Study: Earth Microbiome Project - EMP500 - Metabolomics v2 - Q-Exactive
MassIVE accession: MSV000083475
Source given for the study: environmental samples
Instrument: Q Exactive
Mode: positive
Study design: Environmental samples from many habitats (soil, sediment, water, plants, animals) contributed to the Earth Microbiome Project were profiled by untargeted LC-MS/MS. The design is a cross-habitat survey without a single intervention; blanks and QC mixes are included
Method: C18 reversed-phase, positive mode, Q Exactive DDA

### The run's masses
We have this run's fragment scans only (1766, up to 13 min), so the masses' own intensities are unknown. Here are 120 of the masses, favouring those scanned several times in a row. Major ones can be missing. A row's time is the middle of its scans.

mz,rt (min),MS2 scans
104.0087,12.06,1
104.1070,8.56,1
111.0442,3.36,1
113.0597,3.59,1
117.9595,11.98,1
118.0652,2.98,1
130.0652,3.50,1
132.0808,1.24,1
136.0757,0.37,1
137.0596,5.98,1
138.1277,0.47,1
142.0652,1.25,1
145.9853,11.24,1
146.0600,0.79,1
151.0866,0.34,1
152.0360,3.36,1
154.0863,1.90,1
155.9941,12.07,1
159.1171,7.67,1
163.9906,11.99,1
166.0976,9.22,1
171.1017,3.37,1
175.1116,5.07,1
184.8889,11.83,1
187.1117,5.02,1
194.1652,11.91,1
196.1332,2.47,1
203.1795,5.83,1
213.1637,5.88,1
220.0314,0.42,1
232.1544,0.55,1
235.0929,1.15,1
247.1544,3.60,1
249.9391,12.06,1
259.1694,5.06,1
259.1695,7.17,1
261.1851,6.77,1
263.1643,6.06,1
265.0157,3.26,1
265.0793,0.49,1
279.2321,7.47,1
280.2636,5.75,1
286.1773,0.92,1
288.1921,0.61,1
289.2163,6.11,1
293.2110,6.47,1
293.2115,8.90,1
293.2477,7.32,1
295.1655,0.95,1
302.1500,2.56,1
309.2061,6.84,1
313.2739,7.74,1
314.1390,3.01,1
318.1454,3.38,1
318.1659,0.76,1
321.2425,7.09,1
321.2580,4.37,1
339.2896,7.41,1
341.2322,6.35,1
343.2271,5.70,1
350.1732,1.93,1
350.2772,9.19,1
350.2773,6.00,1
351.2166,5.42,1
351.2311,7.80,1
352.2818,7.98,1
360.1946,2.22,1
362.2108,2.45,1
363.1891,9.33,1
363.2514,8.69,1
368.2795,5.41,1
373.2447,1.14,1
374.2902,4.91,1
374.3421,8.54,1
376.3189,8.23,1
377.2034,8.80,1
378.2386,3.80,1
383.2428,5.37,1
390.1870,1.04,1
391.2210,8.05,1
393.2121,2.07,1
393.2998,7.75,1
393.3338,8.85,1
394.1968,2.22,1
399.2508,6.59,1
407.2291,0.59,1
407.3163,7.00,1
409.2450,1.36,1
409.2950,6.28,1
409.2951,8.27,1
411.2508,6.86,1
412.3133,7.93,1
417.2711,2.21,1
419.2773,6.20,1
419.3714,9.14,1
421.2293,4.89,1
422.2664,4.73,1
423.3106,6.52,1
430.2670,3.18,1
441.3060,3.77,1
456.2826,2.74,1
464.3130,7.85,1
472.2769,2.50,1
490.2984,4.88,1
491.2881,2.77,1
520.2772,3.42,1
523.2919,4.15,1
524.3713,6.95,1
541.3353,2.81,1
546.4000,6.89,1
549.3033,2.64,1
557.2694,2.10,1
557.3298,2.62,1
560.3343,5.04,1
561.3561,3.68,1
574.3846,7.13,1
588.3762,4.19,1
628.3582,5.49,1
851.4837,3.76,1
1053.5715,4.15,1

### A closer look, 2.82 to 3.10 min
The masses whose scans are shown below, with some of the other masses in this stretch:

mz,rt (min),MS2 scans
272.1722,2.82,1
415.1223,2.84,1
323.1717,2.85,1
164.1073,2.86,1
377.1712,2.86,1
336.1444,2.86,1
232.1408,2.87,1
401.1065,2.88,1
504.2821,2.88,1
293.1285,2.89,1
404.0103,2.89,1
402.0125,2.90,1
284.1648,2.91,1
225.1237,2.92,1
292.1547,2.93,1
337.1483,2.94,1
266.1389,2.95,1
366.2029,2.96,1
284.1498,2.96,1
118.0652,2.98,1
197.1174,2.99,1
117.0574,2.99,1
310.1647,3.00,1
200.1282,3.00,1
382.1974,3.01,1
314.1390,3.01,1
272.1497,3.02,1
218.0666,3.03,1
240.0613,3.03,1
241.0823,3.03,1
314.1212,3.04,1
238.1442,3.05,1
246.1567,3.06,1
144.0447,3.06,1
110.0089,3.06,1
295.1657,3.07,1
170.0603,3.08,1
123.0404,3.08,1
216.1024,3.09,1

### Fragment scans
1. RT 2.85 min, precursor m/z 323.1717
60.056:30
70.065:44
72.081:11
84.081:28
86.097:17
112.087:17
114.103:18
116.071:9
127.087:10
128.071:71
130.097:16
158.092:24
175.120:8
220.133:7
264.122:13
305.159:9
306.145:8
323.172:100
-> Ion C15H23N4O4+, likely [M+H]+ of C15H22N4O4; structure open. Estimated probability 0.81.
Ranked candidates for C15H22N4O4 [M+H]+: Monamidocin, NC(N)=NCCCC(O)C(=O)NC(Cc1ccccc1)C(=O)O 0.14; not listed 0.86
Peak formulas, by exact mass: 70.065: C4H8N+; 72.081: C4H10N+; 84.081: C5H10N+; 86.097: C5H12N+; 112.087: C5H10N3+; 114.103: C5H12N3+; 116.071: C5H10NO2+; 127.087: C6H11N2O+; 128.071: C6H10NO2+; 130.097: C5H12N3O+; 158.092: C6H12N3O2+; 175.120: C6H15N4O2+; 220.133: C13H18NO2+; 264.122: C14H18NO4+ (loss of CH5N3); 306.145: C15H20N3O4+ (loss of NH3); 323.172: precursor

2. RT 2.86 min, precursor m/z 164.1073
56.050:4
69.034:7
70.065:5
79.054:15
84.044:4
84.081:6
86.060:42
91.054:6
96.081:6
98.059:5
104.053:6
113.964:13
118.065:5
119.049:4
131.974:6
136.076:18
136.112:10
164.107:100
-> The ion is C10H14NO+. Estimated probability 0.99.
Peak formulas, by exact mass: 56.050: C3H6N+; 69.034: C4H5O+ (loss of C6H9N); 70.065: C4H8N+ (loss of C6H6O); 79.054: C6H7+ (loss of C4H7NO); 84.044: C4H6NO+ (loss of C6H8); 84.081: C5H10N+ (loss of C5H4O); 86.060: C4H8NO+ (loss of C6H6); 91.054: C7H7+ (loss of C3H7NO); 96.081: C6H10N+ (loss of C4H4O); 98.059: C5H8NO+ (loss of C5H6); 118.065: C8H8N+ (loss of C2H6O); 119.049: C8H7O+ (loss of C2H7N); 136.076: C8H10NO+ (loss of C2H4); 136.112: C9H14N+ (loss of CO); 164.107: precursor

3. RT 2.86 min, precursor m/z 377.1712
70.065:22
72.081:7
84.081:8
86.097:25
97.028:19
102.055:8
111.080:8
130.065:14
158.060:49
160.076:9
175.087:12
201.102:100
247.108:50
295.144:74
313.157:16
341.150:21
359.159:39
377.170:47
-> Tentative composition C19H25N2O6+. This ion alone may not settle the call. Estimated probability 0.84.
Peak formulas, by exact mass: 70.065: C4H8N+; 72.081: C4H10N+; 84.081: C5H10N+; 86.097: C5H12N+; 97.028: C5H5O2+; 102.055: C4H8NO2+; 111.080: C7H11O+; 130.065: C9H8N+; 158.060: C10H8NO+; 160.076: C10H10NO+; 175.087: C10H11N2O+; 201.102: C12H13N2O+; 247.108: C13H15N2O3+; 295.144: C18H19N2O2+; 341.150: C19H21N2O4+ (loss of 2 H2O); 359.159: C19H23N2O5+ (loss of H2O); 377.170: precursor

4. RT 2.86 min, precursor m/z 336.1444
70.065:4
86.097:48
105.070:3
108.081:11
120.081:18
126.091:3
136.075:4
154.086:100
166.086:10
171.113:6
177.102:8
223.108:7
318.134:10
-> The ion is C17H22NO6+. Estimated probability 0.94.
Peak formulas, by exact mass: 86.097: C5H12N+; 108.081: C7H10N+; 120.081: C8H10N+; 136.075: C8H10NO+; 154.086: C8H12NO2+; 166.086: C9H12NO2+; 318.134: C17H20NO5+ (loss of H2O)

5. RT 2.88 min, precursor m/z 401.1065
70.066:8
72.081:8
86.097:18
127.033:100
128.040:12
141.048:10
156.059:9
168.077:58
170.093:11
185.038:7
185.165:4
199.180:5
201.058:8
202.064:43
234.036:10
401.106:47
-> Ion C14H21N6O4S2+, likely [M+H]+ of C14H20N6O4S2; structure open. Estimated probability 0.92.
Ranked candidates for C14H20N6O4S2 [M+H]+: ovothiol A disulfide, Cn1cnc(SSc2ncn(C)c2CC(N)C(=O)O)c1CC(N)C(=O)O 0.44; Cn1cnc(CC(N)C(=O)O)c1SSc1c(CC(N)C(=O)O)ncn1C 0.14; not listed 0.42
Peak formulas, by exact mass: 70.066: C4H8N+; 72.081: C4H10N+; 86.097: C5H12N+; 127.033: C5H7N2S+; 141.048: C6H9N2S+; 156.059: C6H10N3S+; 168.077: C7H10N3O2+; 170.093: C7H12N3O2+; 185.038: C7H9N2O2S+; 201.058: C9H13O3S+; 202.064: C7H12N3O2S+; 234.036: C7H12N3O2S2+; 401.106: precursor

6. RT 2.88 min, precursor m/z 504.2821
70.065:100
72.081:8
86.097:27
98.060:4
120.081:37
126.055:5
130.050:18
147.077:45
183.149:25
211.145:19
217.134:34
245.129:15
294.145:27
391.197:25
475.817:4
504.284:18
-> Ion C25H38N5O6+, likely [M+H]+ of C25H37N5O6; structure open. Estimated probability 0.97.
Ranked candidates for C25H37N5O6 [M+H]+: CC(C)CC(N)C(=O)N1CCCC1C(=O)NC(Cc1ccccc1)C(=O)NC(CCC(N)=O)C(=O)O (in silico) 0.17; CCC(C)C(N)C(=O)N1CCCC1C(=O)NC(Cc1ccccc1)C(=O)NC(CCC(N)=O)C(=O)O (in silico) 0.04; not listed 0.79
Peak formulas, by exact mass: 70.065: C4H8N+; 72.081: C4H10N+; 86.097: C5H12N+; 120.081: C8H10N+; 126.055: C6H8NO2+; 130.050: C5H8NO3+; 147.077: C5H11N2O3+; 183.149: C10H19N2O+; 211.145: C11H19N2O2+; 217.134: C13H17N2O+; 245.129: C14H17N2O2+; 294.145: C14H20N3O4+; 391.197: C19H27N4O5+; 504.284: precursor

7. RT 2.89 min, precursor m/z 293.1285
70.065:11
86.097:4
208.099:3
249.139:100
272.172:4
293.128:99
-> Tentative composition C18H17N2O2+. Estimated probability 0.65.
Peak formulas, by exact mass: 70.065: C4H8N+; 249.139: C17H17N2+ (loss of CO2); 293.128: precursor

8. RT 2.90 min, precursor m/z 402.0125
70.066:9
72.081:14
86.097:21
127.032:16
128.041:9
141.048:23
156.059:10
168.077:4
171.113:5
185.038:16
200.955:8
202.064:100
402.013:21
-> Small ions: 86.097 C5H12N+, 72.081 C4H10N+, 70.066 C4H8N+. Often a marker: 86.097 (leucine or isoleucine immonium); isomers are possible.

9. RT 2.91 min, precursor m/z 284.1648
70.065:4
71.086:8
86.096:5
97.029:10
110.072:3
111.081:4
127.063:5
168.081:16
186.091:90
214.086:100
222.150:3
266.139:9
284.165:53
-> The ion is C18H22NO2+. Estimated probability 0.99.
Peak formulas, by exact mass: 71.086: C5H11+; 86.096: C5H12N+; 97.029: C5H5O2+; 168.081: C12H10N+; 186.091: C12H12NO+ (loss of C6H10O); 214.086: C13H12NO2+ (loss of C5H10); 284.165: precursor

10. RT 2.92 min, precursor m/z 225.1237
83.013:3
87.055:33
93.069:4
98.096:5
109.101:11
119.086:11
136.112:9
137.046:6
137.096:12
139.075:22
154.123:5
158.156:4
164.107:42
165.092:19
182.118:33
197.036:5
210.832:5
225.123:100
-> Tentative composition C11H17N2O3+. Estimated probability 0.75.
Ranked candidates for C11H16N2O3 [M+H]+: Vinbarbital, CCC=C(C)C1(CC)C(=O)NC(=O)NC1=O 0.14; Butalbital, C=CCC1(CC(C)C)C(=O)NC(=O)NC1=O 0.11; 5-ethyl-5-[(E)-pent-2-en-3-yl]-1,3-diazinane-2,4,6-trione, CC=C(CC)C1(CC)C(=O)NC(=O)NC1=O 0.04; 5-Allyl-5-butylbarbituric acid, C=CCC1(CCCC)C(=O)NC(=O)NC1=O 0.04; not listed 0.67
Peak formulas, by exact mass: 83.013: C4H3O2+; 87.055: C3H7N2O+; 93.069: C7H9+; 98.096: C6H12N+; 109.101: C8H13+; 119.086: C9H11+; 136.112: C9H14N+ (loss of C2H3NO3); 137.096: C9H13O+ (loss of C2H4N2O2); 139.075: C8H11O2+ (loss of C3H6N2O); 154.123: C9H16NO+ (loss of C2HNO2); 164.107: C10H14NO+ (loss of CH3NO2); 165.092: C10H13O2+ (loss of CH4N2O); 182.118: C10H16NO2+ (loss of HNCO); 225.123: precursor

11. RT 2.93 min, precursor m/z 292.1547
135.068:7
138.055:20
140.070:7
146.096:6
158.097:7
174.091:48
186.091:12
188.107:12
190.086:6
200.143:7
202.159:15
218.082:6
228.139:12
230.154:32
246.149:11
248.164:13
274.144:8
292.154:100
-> The ion is C16H22NO4+. Estimated probability 0.99.
Peak formulas, by exact mass: 135.068: C8H9NO+•; 138.055: C7H8NO2+; 140.070: C7H10NO2+; 146.096: C10H12N+; 158.097: C11H12N+; 174.091: C11H12NO+; 186.091: C12H12NO+; 188.107: C12H14NO+; 190.086: C11H12NO2+; 200.143: C14H18N+ (loss of C2H4O4); 202.159: C14H20N+ (loss of C2H2O4); 218.082: C12H12NO3+ (loss of C4H10O); 228.139: C15H18NO+ (loss of CH2O2 + H2O); 230.154: C15H20NO+ (loss of CH2O3); 246.149: C15H20NO2+ (loss of CH2O2); 248.164: C15H22NO2+ (loss of CO2); 274.144: C16H20NO3+ (loss of H2O); 292.154: precursor

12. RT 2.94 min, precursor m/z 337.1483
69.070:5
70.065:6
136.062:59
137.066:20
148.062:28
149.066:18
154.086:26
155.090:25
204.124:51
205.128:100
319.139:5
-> Tentative composition C17H22NO6+. The selected precursor is its M+1 isotope peak.

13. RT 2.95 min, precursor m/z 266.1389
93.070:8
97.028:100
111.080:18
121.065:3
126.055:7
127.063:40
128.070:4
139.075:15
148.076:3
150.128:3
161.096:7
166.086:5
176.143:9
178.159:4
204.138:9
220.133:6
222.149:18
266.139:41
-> The ion is C14H20NO4+. Estimated probability 0.94.
Peak formulas, by exact mass: 93.070: C7H9+; 97.028: C5H5O2+; 111.080: C7H11O+; 126.055: C6H8NO2+; 128.070: C6H10NO2+; 139.075: C8H11O2+; 161.096: C11H13O+; 166.086: C9H12NO2+; 176.143: C12H18N+ (loss of C2H2O4); 204.138: C13H18NO+ (loss of CH2O3); 220.133: C13H18NO2+ (loss of CH2O2); 222.149: C13H20NO2+ (loss of CO2); 266.139: precursor

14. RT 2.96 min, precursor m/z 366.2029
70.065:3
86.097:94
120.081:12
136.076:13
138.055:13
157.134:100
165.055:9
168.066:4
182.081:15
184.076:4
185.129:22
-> Ion C18H28N3O5+, likely [M+H]+ of C18H27N3O5; structure open. Estimated probability 0.99. Likely class: Polypeptides.
Ranked candidates for C18H27N3O5 [M+H]+: Ile-Ala-Tyr, CCC(C)C(N)C(=O)NC(C)C(=O)NC(Cc1ccc(O)cc1)C(=O)O 0.17; Ala-Ile-Tyr, CCC(C)C(NC(=O)C(C)N)C(=O)NC(Cc1ccc(O)cc1)C(=O)O 0.10; Leu-Ala-Tyr, CC(C)CC(N)C(=O)NC(C)C(=O)NC(Cc1ccc(O)cc1)C(=O)O 0.06; not listed 0.67
Peak formulas, by exact mass: 86.097: C5H12N+; 120.081: C8H10N+; 136.076: C8H10NO+; 138.055: C7H8NO2+; 157.134: C8H17N2O+; 165.055: C9H9O3+; 182.081: C9H12NO3+; 184.076: C12H10NO+; 185.129: C9H17N2O2+

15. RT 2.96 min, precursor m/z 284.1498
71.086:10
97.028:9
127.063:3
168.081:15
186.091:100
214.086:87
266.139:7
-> Tentative composition C14H22NO5+. This ion alone may not settle the call. Estimated probability 0.78.
Peak formulas, by exact mass: 71.086: C5H11+; 97.028: C5H5O2+; 168.081: C12H10N+; 186.091: C12H12NO+; 214.086: C13H12NO2+; 266.139: C14H20NO4+ (loss of H2O)

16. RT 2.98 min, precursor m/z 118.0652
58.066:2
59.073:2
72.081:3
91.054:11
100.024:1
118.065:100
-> The ion is C8H8N+. Estimated probability 1.00.
Peak formulas, by exact mass: 91.054: C7H7+ (loss of HCN); 118.065: precursor

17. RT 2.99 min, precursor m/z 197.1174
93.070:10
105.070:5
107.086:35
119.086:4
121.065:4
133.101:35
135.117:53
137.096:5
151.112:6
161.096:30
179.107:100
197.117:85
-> Neutral formula C11H16O3 ([M+H]+); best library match Loliolide, SMILES CC1(C)CC(O)CC2(C)OC(=O)C=C12.
Peak formulas, by exact mass: 93.070: C7H9+; 105.070: C8H9+ (loss of C3H8O3); 107.086: C8H11+ (loss of C3H6O3); 119.086: C9H11+ (loss of C2H6O3); 121.065: C8H9O+ (loss of C3H8O2); 133.101: C10H13+ (loss of CH2O2 + H2O); 135.117: C10H15+ (loss of CH2O3); 137.096: C9H13O+ (loss of C2H4O2); 151.112: C10H15O+ (loss of CH2O2); 161.096: C11H13O+ (loss of 2 H2O); 179.107: C11H15O2+ (loss of H2O); 197.117: precursor

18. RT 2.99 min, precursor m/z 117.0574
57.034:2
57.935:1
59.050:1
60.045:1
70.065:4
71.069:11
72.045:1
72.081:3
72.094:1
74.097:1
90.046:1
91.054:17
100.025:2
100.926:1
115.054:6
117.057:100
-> Not annotated.

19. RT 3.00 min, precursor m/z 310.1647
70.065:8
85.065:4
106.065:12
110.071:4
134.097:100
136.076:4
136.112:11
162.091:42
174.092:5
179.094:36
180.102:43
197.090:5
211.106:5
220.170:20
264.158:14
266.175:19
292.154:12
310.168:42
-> The ion is C16H24NO5+. Estimated probability 0.95.
Peak formulas, by exact mass: 70.065: C4H8N+; 85.065: C5H9O+; 106.065: C7H8N+; 134.097: C9H12N+; 136.112: C9H14N+; 162.091: C10H12NO+; 174.092: C11H12NO+; 179.094: C10H13NO2+•; 180.102: C10H14NO2+; 220.170: C14H22NO+ (loss of C2H2O4); 266.175: C15H24NO3+ (loss of CO2); 292.154: C16H22NO4+ (loss of H2O); 310.168: precursor

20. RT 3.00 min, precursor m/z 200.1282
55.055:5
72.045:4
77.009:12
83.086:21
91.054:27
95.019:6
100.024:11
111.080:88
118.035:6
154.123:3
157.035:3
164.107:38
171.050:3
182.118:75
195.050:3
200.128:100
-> The ion is C10H18NO3+. Estimated probability 0.99.
Peak formulas, by exact mass: 55.055: C4H7+; 72.045: C3H6NO+; 83.086: C6H11+; 91.054: C7H7+; 111.080: C7H11O+ (loss of C3H7NO2); 164.107: C10H14NO+ (loss of 2 H2O); 182.118: C10H16NO2+ (loss of H2O); 200.128: precursor

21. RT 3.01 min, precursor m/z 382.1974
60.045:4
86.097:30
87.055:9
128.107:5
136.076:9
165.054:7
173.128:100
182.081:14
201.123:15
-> Ion C18H28N3O6+, likely [M+H]+ of C18H27N3O6; structure open. Estimated probability 0.99.
Ranked candidates for C18H27N3O6 [M+H]+: Ser-Ile-Tyr, CCC(C)C(NC(=O)C(N)CO)C(=O)NC(Cc1ccc(O)cc1)C(=O)O 0.07; Ser-Leu-Tyr, CC(C)CC(NC(=O)C(N)CO)C(=O)NC(Cc1ccc(O)cc1)C(=O)O 0.06; not listed 0.87
Peak formulas, by exact mass: 60.045: C2H6NO+; 86.097: C5H12N+; 87.055: C3H7N2O+; 128.107: C7H14NO+; 136.076: C8H10NO+; 165.054: C9H9O3+; 173.128: C8H17N2O2+; 182.081: C9H12NO3+; 201.123: C9H17N2O3+

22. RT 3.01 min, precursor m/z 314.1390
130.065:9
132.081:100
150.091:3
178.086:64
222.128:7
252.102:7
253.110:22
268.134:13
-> Ion C18H20NO4+, likely [M+H]+ of C18H19NO4; structure open. Estimated probability 0.99.
Ranked candidates for C18H19NO4 [M+H]+: O=C(O)C(Cc1ccccc1)NCC(C(=O)O)c1ccccc1 (in silico) 0.18; not listed 0.82
Peak formulas, by exact mass: 130.065: C9H8N+; 132.081: C9H10N+; 178.086: C10H12NO2+; 222.128: C16H16N+ (loss of C2H4O4); 252.102: C16H14NO2+ (loss of C2H6O2); 253.110: C16H15NO2+•; 268.134: C17H18NO2+ (loss of CH2O2)

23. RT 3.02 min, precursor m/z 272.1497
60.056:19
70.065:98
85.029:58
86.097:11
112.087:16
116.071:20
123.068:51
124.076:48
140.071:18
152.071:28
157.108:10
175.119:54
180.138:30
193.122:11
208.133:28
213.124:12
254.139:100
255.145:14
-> Tentative composition C13H22NO5+. This ion alone may not settle the call. Estimated probability 0.68.
Peak formulas, by exact mass: 70.065: C4H8N+; 85.029: C4H5O2+; 86.097: C5H12N+; 116.071: C5H10NO2+; 123.068: C7H9NO+•; 124.076: C7H10NO+; 140.071: C7H10NO2+; 152.071: C8H10NO2+; 180.138: C11H18NO+ (loss of C2H4O4); 193.122: C12H17O2+ (loss of CH5NO3); 208.133: C12H18NO2+ (loss of CH2O2 + H2O); 254.139: C13H20NO4+ (loss of H2O)

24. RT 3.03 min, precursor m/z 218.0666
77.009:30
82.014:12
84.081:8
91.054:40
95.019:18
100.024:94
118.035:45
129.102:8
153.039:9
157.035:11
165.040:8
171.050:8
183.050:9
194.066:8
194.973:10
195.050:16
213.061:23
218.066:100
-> Small ions: 84.081 C5H10N+.

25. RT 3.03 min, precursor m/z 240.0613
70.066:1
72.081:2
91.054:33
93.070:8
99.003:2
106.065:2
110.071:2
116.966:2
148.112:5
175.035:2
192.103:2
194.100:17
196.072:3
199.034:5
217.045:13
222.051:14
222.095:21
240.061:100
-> Precursor loses H2O to 222.051, CO2 to 196.072. Small ions: 106.065 C7H8N+, 93.070 C7H9+, 91.054 C7H7+. Often a marker: 91.054 (benzyl or tropylium); isomers are possible.

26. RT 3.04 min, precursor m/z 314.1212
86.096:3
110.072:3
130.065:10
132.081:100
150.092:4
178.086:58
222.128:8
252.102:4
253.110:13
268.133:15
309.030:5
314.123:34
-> Tentative composition C18H20NO2S+. Estimated probability 0.64.
Peak formulas, by exact mass: 130.065: C9H8N+; 132.081: C9H10N+; 178.086: C10H12NO2+; 222.128: C16H16N+ (loss of C2H4O2S); 252.102: C16H14NO2+ (loss of C2H6S); 253.110: C16H15NO2+•; 268.133: C17H18NO2+ (loss of CH2S); 314.123: precursor

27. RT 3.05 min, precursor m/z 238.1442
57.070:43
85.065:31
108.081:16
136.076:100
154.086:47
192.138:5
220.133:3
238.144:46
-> The ion is C13H20NO3+. Estimated probability 0.99.
Peak formulas, by exact mass: 57.070: C4H9+; 85.065: C5H9O+; 108.081: C7H10N+; 136.076: C8H10NO+; 154.086: C8H12NO2+ (loss of C5H8O); 192.138: C12H18NO+ (loss of CH2O2); 238.144: precursor

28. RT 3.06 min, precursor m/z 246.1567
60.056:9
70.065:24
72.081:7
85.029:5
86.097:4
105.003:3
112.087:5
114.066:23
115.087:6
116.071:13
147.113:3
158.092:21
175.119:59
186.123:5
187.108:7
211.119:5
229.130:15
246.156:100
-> Level 3: related to the [M+H]+ ion of 2-(2-amino-5-carbamimidamidopentanamido)-3-methylpentanoic acid, CCC(C)C(NC(=O)C(N)CCCN=C(N)N)C(=O)O, with -C3H6 (-42.0470 Da). So [M+H]+ of C9H19N5O3. The scaffold is a hypothesis.
Peak formulas, by exact mass: 70.065: C4H8N+; 72.081: C4H10N+; 86.097: C5H12N+; 112.087: C5H10N3+; 114.066: C4H8N3O+; 115.087: C5H11N2O+; 116.071: C5H10NO2+; 158.092: C6H12N3O2+ (loss of C3H8N2O); 175.119: C6H15N4O2+ (loss of C3H5NO); 186.123: C8H16N3O2+ (loss of CH4N2O); 187.108: C8H15N2O3+ (loss of CH5N3); 211.119: C9H15N4O2+ (loss of H2O + NH3); 229.130: C9H17N4O3+ (loss of NH3); 246.156: precursor

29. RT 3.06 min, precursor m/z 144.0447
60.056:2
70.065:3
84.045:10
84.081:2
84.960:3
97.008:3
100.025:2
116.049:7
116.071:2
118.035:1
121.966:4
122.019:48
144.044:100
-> Tentative composition C9H6NO+. A better scan would help confirm this.

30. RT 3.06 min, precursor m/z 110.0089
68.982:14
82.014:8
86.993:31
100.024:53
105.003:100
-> Reads as magnesium adduct ion (MgC3H4NO2+). Estimated probability 0.97.

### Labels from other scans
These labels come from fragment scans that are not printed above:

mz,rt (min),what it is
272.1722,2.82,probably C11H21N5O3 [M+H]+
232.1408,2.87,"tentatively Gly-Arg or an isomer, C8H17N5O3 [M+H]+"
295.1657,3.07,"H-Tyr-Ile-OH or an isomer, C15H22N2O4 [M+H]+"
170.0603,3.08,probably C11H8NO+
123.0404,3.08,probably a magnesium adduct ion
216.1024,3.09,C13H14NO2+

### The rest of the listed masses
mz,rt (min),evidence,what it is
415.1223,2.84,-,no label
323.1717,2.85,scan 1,probably C15H22N4O4 [M+H]+
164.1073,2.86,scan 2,C10H14NO+
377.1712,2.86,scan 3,tentatively C19H25N2O6+
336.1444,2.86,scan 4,C17H22NO6+
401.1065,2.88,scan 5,probably C14H20N6O4S2 [M+H]+
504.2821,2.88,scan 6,probably C25H37N5O6 [M+H]+
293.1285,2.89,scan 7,tentatively C18H17N2O2+
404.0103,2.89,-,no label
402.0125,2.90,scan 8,no label
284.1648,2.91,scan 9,C18H22NO2+
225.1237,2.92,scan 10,tentatively C11H17N2O3+
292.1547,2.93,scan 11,C16H22NO4+
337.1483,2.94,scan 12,perhaps an isotope peak of C17H22NO6+
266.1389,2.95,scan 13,C14H20NO4+
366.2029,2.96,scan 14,probably C18H27N3O5 [M+H]+
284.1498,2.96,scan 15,tentatively C14H22NO5+
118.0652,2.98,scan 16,C8H8N+
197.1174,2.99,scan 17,"putatively Loliolide, C11H16O3 [M+H]+"
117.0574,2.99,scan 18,no label
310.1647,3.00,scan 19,C16H24NO5+
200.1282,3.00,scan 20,C10H18NO3+
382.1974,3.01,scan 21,probably C18H27N3O6 [M+H]+
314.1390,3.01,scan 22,probably C18H19NO4 [M+H]+
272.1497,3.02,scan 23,tentatively C13H22NO5+
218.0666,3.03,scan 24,no label
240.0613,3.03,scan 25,no label
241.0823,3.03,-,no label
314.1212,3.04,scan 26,tentatively C18H20NO2S+
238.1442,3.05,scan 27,C13H20NO3+
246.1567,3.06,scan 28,probably C9H19N5O3 [M+H]+
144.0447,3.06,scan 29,tentatively C9H6NO+
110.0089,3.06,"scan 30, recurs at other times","probably a magnesium adduct ion (perhaps background, or a peak's tail)"